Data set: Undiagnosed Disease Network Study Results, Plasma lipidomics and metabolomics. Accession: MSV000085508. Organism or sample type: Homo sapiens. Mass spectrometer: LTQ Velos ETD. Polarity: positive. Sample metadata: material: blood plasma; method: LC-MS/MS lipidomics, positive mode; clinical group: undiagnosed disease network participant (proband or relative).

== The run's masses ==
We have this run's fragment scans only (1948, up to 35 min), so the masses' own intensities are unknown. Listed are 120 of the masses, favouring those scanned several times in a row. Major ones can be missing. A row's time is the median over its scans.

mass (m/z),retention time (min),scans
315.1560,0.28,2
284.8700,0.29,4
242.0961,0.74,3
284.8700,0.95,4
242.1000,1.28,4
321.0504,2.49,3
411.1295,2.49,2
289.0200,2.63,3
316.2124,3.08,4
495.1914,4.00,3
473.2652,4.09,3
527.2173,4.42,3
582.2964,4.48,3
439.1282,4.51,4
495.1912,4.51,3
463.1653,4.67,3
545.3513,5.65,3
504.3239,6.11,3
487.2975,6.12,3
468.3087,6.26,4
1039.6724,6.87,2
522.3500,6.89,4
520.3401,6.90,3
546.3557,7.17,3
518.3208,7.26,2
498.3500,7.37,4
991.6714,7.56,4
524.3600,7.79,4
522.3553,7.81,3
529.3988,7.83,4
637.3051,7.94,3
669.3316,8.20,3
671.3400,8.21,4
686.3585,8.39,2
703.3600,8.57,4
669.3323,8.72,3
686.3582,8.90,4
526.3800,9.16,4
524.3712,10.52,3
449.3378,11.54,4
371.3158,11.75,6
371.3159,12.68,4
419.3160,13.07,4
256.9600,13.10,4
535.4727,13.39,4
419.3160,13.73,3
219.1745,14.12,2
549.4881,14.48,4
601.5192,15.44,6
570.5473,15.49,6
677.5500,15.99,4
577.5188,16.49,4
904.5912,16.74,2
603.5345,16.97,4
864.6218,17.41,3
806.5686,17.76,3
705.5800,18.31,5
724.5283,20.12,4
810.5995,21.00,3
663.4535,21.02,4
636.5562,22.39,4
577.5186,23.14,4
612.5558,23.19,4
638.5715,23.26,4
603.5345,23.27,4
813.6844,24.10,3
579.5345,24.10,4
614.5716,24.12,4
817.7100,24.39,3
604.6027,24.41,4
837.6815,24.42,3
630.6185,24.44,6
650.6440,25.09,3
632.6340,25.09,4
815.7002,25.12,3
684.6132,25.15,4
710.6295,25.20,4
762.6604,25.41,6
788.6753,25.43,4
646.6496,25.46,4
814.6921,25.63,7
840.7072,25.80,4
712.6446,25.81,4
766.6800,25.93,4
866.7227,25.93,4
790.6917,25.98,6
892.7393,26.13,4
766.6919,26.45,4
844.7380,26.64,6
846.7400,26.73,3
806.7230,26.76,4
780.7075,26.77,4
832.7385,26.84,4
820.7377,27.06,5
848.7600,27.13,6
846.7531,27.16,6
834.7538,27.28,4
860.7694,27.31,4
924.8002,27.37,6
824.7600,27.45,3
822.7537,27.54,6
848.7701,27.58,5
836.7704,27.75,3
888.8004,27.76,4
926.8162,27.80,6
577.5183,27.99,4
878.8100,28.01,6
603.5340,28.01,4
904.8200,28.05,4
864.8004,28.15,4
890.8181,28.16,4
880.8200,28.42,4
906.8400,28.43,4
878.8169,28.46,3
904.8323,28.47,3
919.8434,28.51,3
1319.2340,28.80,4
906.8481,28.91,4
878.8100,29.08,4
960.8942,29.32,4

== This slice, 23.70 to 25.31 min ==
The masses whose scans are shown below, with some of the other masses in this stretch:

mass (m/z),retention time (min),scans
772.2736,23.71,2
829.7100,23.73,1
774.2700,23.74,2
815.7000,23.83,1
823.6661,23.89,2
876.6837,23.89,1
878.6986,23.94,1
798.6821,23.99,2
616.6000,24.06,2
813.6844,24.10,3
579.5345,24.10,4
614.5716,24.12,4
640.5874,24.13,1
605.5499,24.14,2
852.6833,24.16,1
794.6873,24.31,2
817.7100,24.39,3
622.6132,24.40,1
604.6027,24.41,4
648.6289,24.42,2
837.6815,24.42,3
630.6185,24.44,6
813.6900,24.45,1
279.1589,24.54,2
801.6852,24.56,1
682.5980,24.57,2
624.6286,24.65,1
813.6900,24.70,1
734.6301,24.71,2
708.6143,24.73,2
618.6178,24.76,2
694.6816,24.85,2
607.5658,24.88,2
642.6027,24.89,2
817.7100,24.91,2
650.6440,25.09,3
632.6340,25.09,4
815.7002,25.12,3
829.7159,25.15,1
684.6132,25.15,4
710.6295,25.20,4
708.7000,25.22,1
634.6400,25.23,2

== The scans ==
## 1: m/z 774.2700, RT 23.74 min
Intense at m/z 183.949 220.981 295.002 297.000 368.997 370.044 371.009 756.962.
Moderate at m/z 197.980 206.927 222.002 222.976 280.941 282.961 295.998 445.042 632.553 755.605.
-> Reads as siloxane background ion. This scan alone may not settle the call.

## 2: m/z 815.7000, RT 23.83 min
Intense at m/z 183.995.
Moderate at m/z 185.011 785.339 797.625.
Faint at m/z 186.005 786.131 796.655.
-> Tentative composition C47H96N2O6P+.

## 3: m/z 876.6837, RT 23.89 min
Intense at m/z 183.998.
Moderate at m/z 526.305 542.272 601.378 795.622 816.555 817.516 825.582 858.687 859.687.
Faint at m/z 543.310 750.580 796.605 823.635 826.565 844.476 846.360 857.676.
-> Tentative composition C52H95NO7P+. This scan alone may not settle the call. Some main peaks are unassigned, so the spectrum may be mixed.

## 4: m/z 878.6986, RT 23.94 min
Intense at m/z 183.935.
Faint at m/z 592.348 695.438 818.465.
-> Tentative composition C52H97NO7P+. This scan alone may not settle the call. Some main peaks are unassigned, so the spectrum may be mixed.

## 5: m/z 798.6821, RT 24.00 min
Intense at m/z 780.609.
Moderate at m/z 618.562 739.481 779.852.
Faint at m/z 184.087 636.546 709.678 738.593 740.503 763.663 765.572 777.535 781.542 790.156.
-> Tentative composition C47H92NO8+. This scan alone may not settle the call.

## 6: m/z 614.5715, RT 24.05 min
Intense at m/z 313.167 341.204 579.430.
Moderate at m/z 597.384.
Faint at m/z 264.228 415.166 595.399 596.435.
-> Tentative composition C37H76NO5+. This scan alone may not settle the call. Some main peaks are unassigned, so the spectrum may be mixed.

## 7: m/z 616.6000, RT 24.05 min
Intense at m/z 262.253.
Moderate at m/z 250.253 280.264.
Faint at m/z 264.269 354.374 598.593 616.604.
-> Tentatively the lipid Cer 41:2;O2 (C41H79NO3, [M+H-H2O]+).
Peak assignments: m/z 250.253 C17H32N+; m/z 262.253 C18H32N+; m/z 280.264 C18H34NO+; m/z 616.604 C41H78NO2+ (precursor)

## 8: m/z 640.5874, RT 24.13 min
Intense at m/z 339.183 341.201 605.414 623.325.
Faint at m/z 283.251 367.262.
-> Tentative composition C39H78NO5+.

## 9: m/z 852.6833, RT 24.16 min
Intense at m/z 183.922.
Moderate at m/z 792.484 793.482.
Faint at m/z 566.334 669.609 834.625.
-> Tentative composition C50H95NO7P+. This scan alone may not settle the call.

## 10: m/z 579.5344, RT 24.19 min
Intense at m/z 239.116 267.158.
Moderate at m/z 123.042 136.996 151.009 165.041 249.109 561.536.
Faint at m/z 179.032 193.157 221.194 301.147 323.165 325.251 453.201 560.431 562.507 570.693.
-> Ion formula C37H71O4+; adduct and structure open. This scan alone may not settle the call.

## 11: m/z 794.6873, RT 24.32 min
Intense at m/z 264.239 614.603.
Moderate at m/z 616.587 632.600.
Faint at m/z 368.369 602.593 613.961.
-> Ion C48H92NO7+, likely [M+H-H2O]+ of C48H93NO8; structure open. Class: Sphingolipids. This scan alone may not settle the call.
Peak assignments: m/z 614.603 C42H78O2+•; m/z 616.587 C37H78NO5+; m/z 632.600 C41H78NO3+

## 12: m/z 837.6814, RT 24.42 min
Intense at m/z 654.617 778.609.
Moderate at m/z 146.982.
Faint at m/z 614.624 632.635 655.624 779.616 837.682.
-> Probably SM 42:1;O2, C47H95N2O6P, as [M+Na]+.
Peak assignments: m/z 146.982 C2H5NaO4P+; m/z 778.609 C44H86NNaO6P+; m/z 837.682 C47H95N2NaO6P+ (precursor)

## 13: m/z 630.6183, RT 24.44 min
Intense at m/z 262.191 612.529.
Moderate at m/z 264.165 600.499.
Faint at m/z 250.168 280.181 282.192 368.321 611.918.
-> Tentative composition C42H80NO2+. This scan alone may not settle the call. Some main peaks are unassigned, so the spectrum may be mixed.

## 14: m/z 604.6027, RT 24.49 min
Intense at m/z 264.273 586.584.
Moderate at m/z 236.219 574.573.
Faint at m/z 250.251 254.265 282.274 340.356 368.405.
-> Ion formula C40H78NO2+; adduct and structure open. This scan alone may not settle the call.

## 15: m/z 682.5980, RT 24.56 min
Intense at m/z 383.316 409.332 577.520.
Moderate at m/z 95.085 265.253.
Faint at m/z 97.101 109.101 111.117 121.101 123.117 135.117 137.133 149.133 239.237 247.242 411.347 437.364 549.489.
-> Level 3: TG 38:1 | C41H76O6 | [M+NH4]+. Only the total of carbons and double bonds is known.
Peak assignments: m/z 95.085 C7H11+; m/z 97.101 C7H13+; m/z 109.101 C8H13+; m/z 121.101 C9H13+; m/z 123.117 C9H15+; m/z 135.117 C10H15+; m/z 239.237 C16H31O+; m/z 247.242 C18H31+; m/z 265.253 C18H33O+; m/z 383.316 C23H43O4+; m/z 409.332 C25H45O4+; m/z 411.347 C25H47O4+; m/z 549.489 C35H65O4+; m/z 577.520 C37H69O4+

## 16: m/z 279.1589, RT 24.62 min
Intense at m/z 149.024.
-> Ion C16H23O4+, likely [M+H]+ of C16H22O4; structure open.
Peak assignments: m/z 149.024 C8H5O3+
Ranked candidates for C16H22O4 [M+H]+: Dibutyl phthalate, CCCCOC(=O)c1ccccc1C(=O)OCCCC, p=0.29; Diisobutyl phthalate, CC(C)COC(=O)c1ccccc1C(=O)OCC(C)C, p=0.07; Octyl hydrogen phthalate, CCCCCCCCOC(=O)c1ccccc1C(=O)O, p=0.07; none of these, p=0.57

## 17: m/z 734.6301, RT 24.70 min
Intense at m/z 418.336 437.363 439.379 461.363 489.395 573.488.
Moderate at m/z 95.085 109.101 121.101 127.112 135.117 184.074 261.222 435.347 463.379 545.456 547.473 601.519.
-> Level 3: TG 42:3 | C45H80O6 | [M+NH4]+.
Peak assignments: m/z 95.085 C7H11+; m/z 109.101 C8H13+; m/z 121.101 C9H13+; m/z 127.112 C8H15O+; m/z 135.117 C10H15+; m/z 261.222 C18H29O+; m/z 435.347 C27H47O4+; m/z 437.363 C27H49O4+; m/z 439.379 C27H51O4+; m/z 461.363 C29H49O4+; m/z 463.379 C29H51O4+; m/z 489.395 C31H53O4+; m/z 545.456 C35H61O4+; m/z 547.473 C35H63O4+; m/z 573.488 C37H65O4+; m/z 601.519 C39H69O4+

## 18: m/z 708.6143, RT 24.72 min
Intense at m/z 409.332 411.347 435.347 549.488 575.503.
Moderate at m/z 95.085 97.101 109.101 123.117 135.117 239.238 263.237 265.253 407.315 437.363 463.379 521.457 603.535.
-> triacylglycerol; TG 40:2; C43H78O6; [M+NH4]+.
Peak assignments: m/z 95.085 C7H11+; m/z 97.101 C7H13+; m/z 109.101 C8H13+; m/z 123.117 C9H15+; m/z 135.117 C10H15+; m/z 239.238 C16H31O+; m/z 263.237 C18H31O+; m/z 265.253 C18H33O+; m/z 407.315 C25H43O4+; m/z 409.332 C25H45O4+; m/z 411.347 C25H47O4+; m/z 435.347 C27H47O4+; m/z 437.363 C27H49O4+; m/z 463.379 C29H51O4+; m/z 521.457 C33H61O4+; m/z 549.488 C35H65O4+; m/z 575.503 C37H67O4+; m/z 603.535 C39H71O4+

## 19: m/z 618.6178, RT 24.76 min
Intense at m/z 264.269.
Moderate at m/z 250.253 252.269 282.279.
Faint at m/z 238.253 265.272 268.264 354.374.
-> [M+H-H2O]+ of Cer 18:1;O2/23:0, C41H81NO3 (rule-based lipid annotation). Double-bond positions are not determined.
Peak assignments: m/z 250.253 C17H32N+; m/z 252.269 C17H34N+; m/z 264.269 C18H34N+; m/z 282.279 C18H36NO+

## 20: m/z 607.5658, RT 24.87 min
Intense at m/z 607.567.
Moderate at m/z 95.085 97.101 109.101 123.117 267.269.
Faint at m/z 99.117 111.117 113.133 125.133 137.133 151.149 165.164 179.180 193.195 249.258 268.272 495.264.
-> Ion formula C39H75O4+; adduct and structure open. Class: Glycerolipids.
Peak assignments: m/z 95.085 C7H11+; m/z 97.101 C7H13+; m/z 109.101 C8H13+; m/z 111.117 C8H15+; m/z 123.117 C9H15+; m/z 125.133 C9H17+; m/z 137.133 C10H17+; m/z 151.149 C11H19+; m/z 165.164 C12H21+; m/z 179.180 C13H23+; m/z 249.258 C18H33+; m/z 267.269 C18H35O+; m/z 607.567 C39H75O4+ (precursor)

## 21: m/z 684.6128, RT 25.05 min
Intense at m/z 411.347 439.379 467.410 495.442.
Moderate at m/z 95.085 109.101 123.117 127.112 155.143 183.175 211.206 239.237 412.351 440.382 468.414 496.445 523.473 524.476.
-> Level 3: TG 38:0 | C41H78O6 | [M+NH4]+.
Peak assignments: m/z 95.085 C7H11+; m/z 109.101 C8H13+; m/z 123.117 C9H15+; m/z 127.112 C8H15O+; m/z 155.143 C10H19O+; m/z 183.175 C12H23O+; m/z 211.206 C14H27O+; m/z 239.237 C16H31O+; m/z 411.347 C25H47O4+; m/z 439.379 C27H51O4+; m/z 467.410 C29H55O4+; m/z 495.442 C31H59O4+; m/z 523.473 C33H63O4+

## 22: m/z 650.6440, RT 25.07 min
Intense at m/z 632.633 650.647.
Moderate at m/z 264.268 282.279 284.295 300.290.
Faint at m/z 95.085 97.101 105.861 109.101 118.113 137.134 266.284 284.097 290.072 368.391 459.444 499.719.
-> ceramide; Cer 18:1;O2/24:0; C42H83NO3; [M+H]+. Double-bond positions are not determined.
Peak assignments: m/z 95.085 C7H11+; m/z 97.101 C7H13+; m/z 109.101 C8H13+; m/z 264.268 C18H34N+; m/z 266.284 C18H36N+; m/z 282.279 C18H36NO+; m/z 284.295 C18H38NO+; m/z 300.290 C18H38NO2+; m/z 632.633 C42H82NO2+; m/z 650.647 C42H84NO3+ (precursor)

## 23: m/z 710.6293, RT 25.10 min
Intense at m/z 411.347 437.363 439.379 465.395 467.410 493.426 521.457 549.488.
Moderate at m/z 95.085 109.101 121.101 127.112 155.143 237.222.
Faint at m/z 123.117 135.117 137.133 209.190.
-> triacylglycerol; TG 40:1; C43H80O6; [M+NH4]+. Sum composition; the individual chains are not resolved.
Peak assignments: m/z 95.085 C7H11+; m/z 109.101 C8H13+; m/z 121.101 C9H13+; m/z 123.117 C9H15+; m/z 127.112 C8H15O+; m/z 135.117 C10H15+; m/z 137.133 C10H17+; m/z 155.143 C10H19O+; m/z 209.190 C14H25O+; m/z 237.222 C16H29O+; m/z 411.347 C25H47O4+; m/z 437.363 C27H49O4+; m/z 439.379 C27H51O4+; m/z 465.395 C29H53O4+; m/z 467.410 C29H55O4+; m/z 493.426 C31H57O4+; m/z 521.457 C33H61O4+; m/z 549.488 C35H65O4+

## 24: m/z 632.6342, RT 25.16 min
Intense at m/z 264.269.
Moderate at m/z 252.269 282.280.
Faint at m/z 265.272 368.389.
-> Appears at about the same time as scan 22, and the two masses fit one molecule, C42H83NO3, as [M+H]+ there and [M+H-H2O]+ here. [M+H-H2O]+ of Cer 18:1;O2/24:0, C42H83NO3 (rule-based lipid annotation).
Peak assignments: m/z 252.269 C17H34N+; m/z 264.269 C18H34N+; m/z 282.280 C18H36NO+

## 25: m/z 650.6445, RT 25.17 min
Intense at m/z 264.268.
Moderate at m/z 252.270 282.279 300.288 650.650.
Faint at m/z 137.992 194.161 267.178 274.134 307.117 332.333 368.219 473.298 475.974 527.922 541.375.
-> Level 3: Cer 18:1;O2/24:0 | C42H83NO3 | [M+H]+.
Peak assignments: m/z 264.268 C18H34N+; m/z 282.279 C18H36NO+; m/z 650.650 C42H84NO3+ (precursor)

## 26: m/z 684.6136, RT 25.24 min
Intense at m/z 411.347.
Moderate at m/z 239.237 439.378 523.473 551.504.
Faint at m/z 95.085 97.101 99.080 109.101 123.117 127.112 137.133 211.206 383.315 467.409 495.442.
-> Level 3: TG 38:0 | C41H78O6 | [M+NH4]+.
Peak assignments: m/z 95.085 C7H11+; m/z 99.080 C6H11O+; m/z 109.101 C8H13+; m/z 239.237 C16H31O+; m/z 411.347 C25H47O4+; m/z 439.378 C27H51O4+; m/z 467.409 C29H55O4+; m/z 523.473 C33H63O4+; m/z 551.504 C35H67O4+

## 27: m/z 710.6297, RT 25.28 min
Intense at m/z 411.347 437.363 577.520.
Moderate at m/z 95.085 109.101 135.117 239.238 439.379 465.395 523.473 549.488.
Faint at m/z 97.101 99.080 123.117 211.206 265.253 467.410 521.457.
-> Level 3: TG 40:1 | C43H80O6 | [M+NH4]+. Sum composition; the individual chains are not resolved.
Peak assignments: m/z 95.085 C7H11+; m/z 97.101 C7H13+; m/z 99.080 C6H11O+; m/z 109.101 C8H13+; m/z 123.117 C9H15+; m/z 135.117 C10H15+; m/z 211.206 C14H27O+; m/z 239.238 C16H31O+; m/z 265.253 C18H33O+; m/z 411.347 C25H47O4+; m/z 437.363 C27H49O4+; m/z 439.379 C27H51O4+; m/z 465.395 C29H53O4+; m/z 467.410 C29H55O4+; m/z 521.457 C33H61O4+; m/z 523.473 C33H63O4+; m/z 549.488 C35H65O4+; m/z 577.520 C37H69O4+

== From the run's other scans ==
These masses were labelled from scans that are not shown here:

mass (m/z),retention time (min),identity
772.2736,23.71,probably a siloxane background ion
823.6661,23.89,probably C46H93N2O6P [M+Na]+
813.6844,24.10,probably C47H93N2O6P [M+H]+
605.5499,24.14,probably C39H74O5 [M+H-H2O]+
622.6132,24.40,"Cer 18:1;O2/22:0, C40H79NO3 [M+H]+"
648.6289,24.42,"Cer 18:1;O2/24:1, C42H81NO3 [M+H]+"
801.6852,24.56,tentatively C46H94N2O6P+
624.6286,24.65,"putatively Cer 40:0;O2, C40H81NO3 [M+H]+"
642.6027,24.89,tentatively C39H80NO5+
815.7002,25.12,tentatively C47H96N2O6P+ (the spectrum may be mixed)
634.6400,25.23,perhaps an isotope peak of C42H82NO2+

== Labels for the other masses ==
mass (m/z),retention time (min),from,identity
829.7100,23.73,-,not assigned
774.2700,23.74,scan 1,probably a siloxane background ion
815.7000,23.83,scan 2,tentatively C47H96N2O6P+
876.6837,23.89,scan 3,tentatively C52H95NO7P+ (the spectrum may be mixed)
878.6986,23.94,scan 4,tentatively C52H97NO7P+ (the spectrum may be mixed)
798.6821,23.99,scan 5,tentatively C47H92NO8+
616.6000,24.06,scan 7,"tentatively Cer 41:2;O2, C41H79NO3 [M+H-H2O]+"
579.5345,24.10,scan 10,probably C37H71O4+
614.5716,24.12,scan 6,tentatively C37H76NO5+ (the spectrum may be mixed)
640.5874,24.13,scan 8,tentatively C39H78NO5+
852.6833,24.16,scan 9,tentatively C50H95NO7P+
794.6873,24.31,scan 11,probably C48H93NO8 [M+H-H2O]+
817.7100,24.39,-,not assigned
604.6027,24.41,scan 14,probably C40H78NO2+
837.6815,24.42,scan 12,"likely SM 42:1;O2, C47H95N2O6P [M+Na]+"
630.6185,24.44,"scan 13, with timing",probably [M+H-H2O]+ of the molecule that gives 648.6289 (Cer 18:1;O2/24:1)
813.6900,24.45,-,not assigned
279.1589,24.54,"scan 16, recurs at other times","probably C16H22O4 [M+H]+ (perhaps background, or a peak's tail)"
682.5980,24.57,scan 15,"TG 38:1, C41H76O6 [M+NH4]+"
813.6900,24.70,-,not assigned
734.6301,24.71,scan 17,"TG 42:3, C45H80O6 [M+NH4]+"
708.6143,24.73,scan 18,"TG 40:2, C43H78O6 [M+NH4]+"
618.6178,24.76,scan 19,"Cer 18:1;O2/23:0, C41H81NO3 [M+H-H2O]+"
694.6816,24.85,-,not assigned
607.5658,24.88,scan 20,C39H75O4+
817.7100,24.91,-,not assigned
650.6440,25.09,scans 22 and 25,"Cer 18:1;O2/24:0, C42H83NO3 [M+H]+"
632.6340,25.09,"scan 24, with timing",probably [M+H-H2O]+ of the molecule that gives 650.6440 (Cer 18:1;O2/24:0)
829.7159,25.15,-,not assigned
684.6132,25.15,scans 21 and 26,"TG 38:0, C41H78O6 [M+NH4]+"
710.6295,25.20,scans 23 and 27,"TG 40:1, C43H80O6 [M+NH4]+"
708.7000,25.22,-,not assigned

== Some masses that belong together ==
- At 24.42 min, 2 masses probably come from one molecule, Cer 18:1;O2/24:1 (C42H81NO3): 648.6289 [M+H]+ and 630.6185 [M+H-H2O]+.
- At 25.09 min, 2 masses probably come from one molecule, Cer 18:1;O2/24:0 (C42H83NO3): 650.6440 [M+H]+ and 632.6340 [M+H-H2O]+.